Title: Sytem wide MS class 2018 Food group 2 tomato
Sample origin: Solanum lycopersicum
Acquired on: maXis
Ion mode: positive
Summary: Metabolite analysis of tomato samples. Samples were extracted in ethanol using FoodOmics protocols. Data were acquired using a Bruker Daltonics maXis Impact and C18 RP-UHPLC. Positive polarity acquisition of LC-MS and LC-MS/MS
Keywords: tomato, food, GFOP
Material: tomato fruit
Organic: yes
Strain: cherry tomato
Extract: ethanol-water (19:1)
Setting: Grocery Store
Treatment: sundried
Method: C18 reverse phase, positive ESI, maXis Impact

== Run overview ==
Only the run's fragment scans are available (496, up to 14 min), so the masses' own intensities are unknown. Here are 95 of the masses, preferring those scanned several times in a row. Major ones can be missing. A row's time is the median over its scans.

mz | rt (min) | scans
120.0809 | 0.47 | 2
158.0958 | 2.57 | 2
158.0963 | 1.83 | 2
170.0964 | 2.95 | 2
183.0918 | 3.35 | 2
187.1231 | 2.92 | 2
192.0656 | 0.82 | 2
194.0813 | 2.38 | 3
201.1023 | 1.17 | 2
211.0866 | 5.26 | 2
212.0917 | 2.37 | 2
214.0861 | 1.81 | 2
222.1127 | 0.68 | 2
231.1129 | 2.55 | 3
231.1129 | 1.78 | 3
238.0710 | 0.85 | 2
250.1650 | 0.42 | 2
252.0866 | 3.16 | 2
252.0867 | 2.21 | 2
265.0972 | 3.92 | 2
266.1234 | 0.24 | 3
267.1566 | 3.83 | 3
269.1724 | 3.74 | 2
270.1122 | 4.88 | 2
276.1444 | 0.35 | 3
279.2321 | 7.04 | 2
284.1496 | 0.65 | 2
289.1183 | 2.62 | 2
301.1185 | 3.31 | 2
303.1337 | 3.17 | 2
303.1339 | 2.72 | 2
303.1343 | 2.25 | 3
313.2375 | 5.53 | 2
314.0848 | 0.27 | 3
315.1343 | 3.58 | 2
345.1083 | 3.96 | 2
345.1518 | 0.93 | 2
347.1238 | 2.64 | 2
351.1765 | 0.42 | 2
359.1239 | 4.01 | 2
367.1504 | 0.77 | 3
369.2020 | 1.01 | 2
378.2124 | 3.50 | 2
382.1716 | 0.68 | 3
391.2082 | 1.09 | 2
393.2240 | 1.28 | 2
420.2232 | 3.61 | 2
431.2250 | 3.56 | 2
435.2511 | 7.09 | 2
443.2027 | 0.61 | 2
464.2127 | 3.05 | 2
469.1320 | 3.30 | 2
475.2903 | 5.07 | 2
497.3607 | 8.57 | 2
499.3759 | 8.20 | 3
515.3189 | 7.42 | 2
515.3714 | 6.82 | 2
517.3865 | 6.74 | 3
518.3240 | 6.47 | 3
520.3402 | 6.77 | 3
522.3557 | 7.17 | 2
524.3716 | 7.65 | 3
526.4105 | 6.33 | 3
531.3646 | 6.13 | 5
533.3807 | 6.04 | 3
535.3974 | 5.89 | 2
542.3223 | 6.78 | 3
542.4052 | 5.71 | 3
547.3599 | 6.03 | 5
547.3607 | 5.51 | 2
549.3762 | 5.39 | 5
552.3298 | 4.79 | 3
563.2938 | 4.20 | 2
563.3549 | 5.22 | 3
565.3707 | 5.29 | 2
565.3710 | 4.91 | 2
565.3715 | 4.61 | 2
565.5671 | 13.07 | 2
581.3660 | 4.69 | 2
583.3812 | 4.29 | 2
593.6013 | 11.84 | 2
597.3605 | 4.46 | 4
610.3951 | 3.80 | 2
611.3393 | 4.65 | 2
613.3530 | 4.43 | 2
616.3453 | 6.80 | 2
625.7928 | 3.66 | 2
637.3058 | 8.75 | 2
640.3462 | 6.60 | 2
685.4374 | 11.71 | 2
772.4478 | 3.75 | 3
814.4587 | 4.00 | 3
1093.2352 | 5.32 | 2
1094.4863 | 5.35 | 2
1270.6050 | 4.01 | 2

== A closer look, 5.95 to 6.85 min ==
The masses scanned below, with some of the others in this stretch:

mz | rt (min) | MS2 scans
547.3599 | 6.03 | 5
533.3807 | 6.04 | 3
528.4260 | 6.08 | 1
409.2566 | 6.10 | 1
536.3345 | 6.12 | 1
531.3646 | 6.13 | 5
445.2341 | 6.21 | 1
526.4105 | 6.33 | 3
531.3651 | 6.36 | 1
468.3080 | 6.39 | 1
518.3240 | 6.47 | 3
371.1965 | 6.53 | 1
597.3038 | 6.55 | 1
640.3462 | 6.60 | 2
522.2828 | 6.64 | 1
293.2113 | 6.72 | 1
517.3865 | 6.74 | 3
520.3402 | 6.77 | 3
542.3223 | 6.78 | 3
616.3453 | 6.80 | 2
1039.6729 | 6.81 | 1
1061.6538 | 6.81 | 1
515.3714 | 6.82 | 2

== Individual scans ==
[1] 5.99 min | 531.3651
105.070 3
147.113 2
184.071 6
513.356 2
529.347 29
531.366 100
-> Tentative composition C30H52NaO6+. This scan alone may not settle the call.

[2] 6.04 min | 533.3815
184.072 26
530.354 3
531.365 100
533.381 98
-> Tentative composition C30H54NaO6+. This scan alone may not settle the call.

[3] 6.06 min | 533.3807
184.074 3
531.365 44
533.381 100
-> Tentative composition C30H54NaO6+.

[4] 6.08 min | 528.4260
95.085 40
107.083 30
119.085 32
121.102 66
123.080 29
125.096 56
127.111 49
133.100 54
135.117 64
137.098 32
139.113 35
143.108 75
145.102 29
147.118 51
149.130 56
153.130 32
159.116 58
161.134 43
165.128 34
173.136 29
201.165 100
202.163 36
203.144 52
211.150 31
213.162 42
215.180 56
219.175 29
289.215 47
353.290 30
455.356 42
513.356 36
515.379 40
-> Peaks explained: 215.180 C16H23+, 159.116 C12H15+, 143.108 C8H15O2+, 135.117 C10H15+, 125.096 C8H13O+, 121.102 C9H13+. Tentative composition C30H58NO6+.

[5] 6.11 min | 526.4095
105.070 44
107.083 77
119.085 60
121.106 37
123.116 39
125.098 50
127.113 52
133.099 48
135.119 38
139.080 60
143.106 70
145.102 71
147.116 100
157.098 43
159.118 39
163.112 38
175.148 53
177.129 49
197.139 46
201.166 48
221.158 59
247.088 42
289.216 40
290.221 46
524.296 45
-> Fragments: 175.148 C13H19+, 147.116 C11H15+, 143.106 C8H15O2+, 119.085 C9H11+. Tentative composition C30H56NO6+.

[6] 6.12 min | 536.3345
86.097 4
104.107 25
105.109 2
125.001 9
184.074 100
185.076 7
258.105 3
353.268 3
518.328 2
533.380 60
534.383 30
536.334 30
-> Fragment formulas: 184.074 C5H15NO4P+, 104.107 C5H14NO+. Tentatively the lipid LPC 18:2;O (C26H50NO8P, [M+H]+).

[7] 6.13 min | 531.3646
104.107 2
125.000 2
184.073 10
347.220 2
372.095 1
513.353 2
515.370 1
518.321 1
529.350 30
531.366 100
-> Fragments with one fitting formula: 104.107 C5H14NO+. Formula candidates: C30H52NaO6+, score 0.11.

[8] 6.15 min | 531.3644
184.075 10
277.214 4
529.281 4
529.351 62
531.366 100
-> Composition C30H52NaO6+; not identified further. This scan alone may not settle the call.

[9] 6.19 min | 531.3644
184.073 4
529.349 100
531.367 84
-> Composition C30H52NaO6+; not identified further.

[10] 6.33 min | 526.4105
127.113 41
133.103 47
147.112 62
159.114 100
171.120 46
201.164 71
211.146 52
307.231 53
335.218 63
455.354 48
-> Peaks explained: 455.354 C30H47O3+, 201.164 C15H21+, 127.113 C8H15O+. Tentative composition C30H56NO6+. Much of the strong signal is not assigned to this ion.

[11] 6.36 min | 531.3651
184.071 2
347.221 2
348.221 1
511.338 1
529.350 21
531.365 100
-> Tentative composition C30H52NaO6+.

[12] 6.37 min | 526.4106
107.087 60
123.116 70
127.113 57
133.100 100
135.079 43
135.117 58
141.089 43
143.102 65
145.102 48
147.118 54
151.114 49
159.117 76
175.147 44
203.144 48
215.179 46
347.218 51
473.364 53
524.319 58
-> Fragment formulas: 159.117 C12H15+, 135.117 C10H15+. Tentative composition C30H56NO6+.

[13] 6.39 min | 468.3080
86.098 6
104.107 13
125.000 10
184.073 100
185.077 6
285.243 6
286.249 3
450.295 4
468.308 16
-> Assigned ions: 184.073 C5H15NO4P+, 125.000 C2H6O4P+, 104.107 C5H14NO+. [M+H]+ of LPC 14:0, C22H46NO7P (rule-based lipid annotation).

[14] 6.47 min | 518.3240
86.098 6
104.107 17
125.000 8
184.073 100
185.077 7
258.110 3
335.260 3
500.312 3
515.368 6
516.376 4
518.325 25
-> Fragments: 184.073 C5H15NO4P+, 125.000 C2H6O4P+, 104.107 C5H14NO+. Level 3: LPC 18:3 | C26H48NO7P | [M+H]+. Double-bond position and branching are not determined.

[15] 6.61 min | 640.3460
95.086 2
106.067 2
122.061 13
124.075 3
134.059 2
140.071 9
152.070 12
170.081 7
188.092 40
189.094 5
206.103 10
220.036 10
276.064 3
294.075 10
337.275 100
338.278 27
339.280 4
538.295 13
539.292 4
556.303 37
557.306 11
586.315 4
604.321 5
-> Fragments: 337.275 C21H37O3+, 188.092 C8H14NO4+. Ion C29H55NO12P+, likely [M+H]+ of C29H54NO12P; structure open. Likely class: Glycerophospholipids.
Structure candidates for C29H54NO12P [M+H]+, most likely first: CCCCCC=CCC=CCCCCCCCC(=O)OCC(O)COP(=O)(O)OCCNCC1(O)OCC(O)C(O)C1O 44%; CCCCCC=CCC=CCCCCCCCC(=O)OC(CO)COP(=O)(O)OCCNCC1(O)OCC(O)C(O)C1O 27%; Hexosyl LPE 18:2, CCCCCC=CCC=CCCCCCCCC(=O)OC(CO)COP(=O)(O)OCCNC1OC(CO)C(O)C(O)C1O 6%; none of these 23%

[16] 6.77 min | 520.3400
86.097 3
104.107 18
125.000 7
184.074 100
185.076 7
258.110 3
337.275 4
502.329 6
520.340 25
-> Assigned product ions: 184.074 C5H15NO4P+, 125.000 C2H6O4P+, 104.107 C5H14NO+. LPC 18:2, C26H50NO7P, [M+H]+; lysophosphatidylcholine by its class-specific fragments. The chain is known only by its carbons and double bonds.

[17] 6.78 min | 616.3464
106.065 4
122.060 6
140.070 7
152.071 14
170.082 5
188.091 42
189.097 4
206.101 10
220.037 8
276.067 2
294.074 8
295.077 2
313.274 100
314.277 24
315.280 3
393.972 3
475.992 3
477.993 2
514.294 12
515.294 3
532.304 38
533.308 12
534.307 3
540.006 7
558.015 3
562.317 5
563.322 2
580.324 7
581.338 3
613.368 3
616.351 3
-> Fragment formulas: 532.304 C26H47NO8P+, 514.294 C26H45NO7P+, 313.274 C19H37O3+, 206.101 C8H16NO5+, 188.091 C8H14NO4+, 152.071 C8H10NO2+. Ion C27H55NO12P+, likely [M+H]+ of C27H54NO12P; structure open. Likely class: Glycerophospholipids.
Structure candidates for C27H54NO12P [M+H]+, most likely first: CCCCCCCCCCCCCCCC(=O)OCC(O)COP(=O)(O)OCCNCC1(O)OCC(O)C(O)C1O 41%; CCCCCCCCCCCCCCCC(=O)OC(CO)COP(=O)(O)OCCNCC1(O)OCC(O)C(O)C1O 13%; none of these 46%

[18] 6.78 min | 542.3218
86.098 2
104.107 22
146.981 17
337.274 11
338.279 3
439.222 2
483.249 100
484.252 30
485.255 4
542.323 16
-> Appears at about the same time as scan 16, and together they fit one molecule, C26H50NO7P, as [M+H]+ there and [M+Na]+ here. The ion is then C26H50NNaO7P+.

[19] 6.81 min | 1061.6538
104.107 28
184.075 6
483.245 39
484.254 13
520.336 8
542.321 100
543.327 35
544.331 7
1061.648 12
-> Comes out with scan 16, and the two masses fit one molecule, C26H50NO7P, as [M+H]+ there and [2M+Na]+ here. That would make the ion C52H100N2NaO14P2+.

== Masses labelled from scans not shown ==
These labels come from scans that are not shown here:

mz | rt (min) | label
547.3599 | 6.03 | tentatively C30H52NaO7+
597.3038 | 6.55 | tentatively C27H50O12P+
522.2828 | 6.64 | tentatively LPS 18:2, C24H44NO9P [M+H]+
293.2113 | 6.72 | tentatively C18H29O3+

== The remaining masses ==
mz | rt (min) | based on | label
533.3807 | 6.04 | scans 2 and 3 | tentatively C30H54NaO6+
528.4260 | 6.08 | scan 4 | tentatively C30H58NO6+
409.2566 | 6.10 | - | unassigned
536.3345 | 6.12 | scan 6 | tentatively LPC 18:2;O, C26H50NO8P [M+H]+
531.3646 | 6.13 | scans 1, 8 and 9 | tentatively C30H52NaO6+
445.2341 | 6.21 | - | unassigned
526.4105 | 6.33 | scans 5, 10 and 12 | tentatively C30H56NO6+
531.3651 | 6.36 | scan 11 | tentatively C30H52NaO6+
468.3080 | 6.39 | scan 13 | LPC 14:0, C22H46NO7P [M+H]+
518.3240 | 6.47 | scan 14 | LPC 18:3, C26H48NO7P [M+H]+
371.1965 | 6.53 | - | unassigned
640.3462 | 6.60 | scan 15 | probably C29H54NO12P [M+H]+
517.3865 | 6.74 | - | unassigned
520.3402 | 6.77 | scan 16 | LPC 18:2, C26H50NO7P [M+H]+
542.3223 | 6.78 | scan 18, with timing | probably [M+Na]+ of the molecule that gives 520.3402 (LPC 18:2)
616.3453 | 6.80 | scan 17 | probably C27H54NO12P [M+H]+
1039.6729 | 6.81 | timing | probably [2M+H]+ of the molecule that gives 520.3402 (LPC 18:2)
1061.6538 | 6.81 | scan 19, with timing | probably [2M+Na]+ of the molecule that gives 520.3402 (LPC 18:2)
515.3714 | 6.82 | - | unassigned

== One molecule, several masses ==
- At 6.77 min, 4 masses probably come from one molecule, LPC 18:2 (C26H50NO7P): 520.3402 [M+H]+, 542.3223 [M+Na]+, 1039.6729 [2M+H]+ and 1061.6538 [2M+Na]+.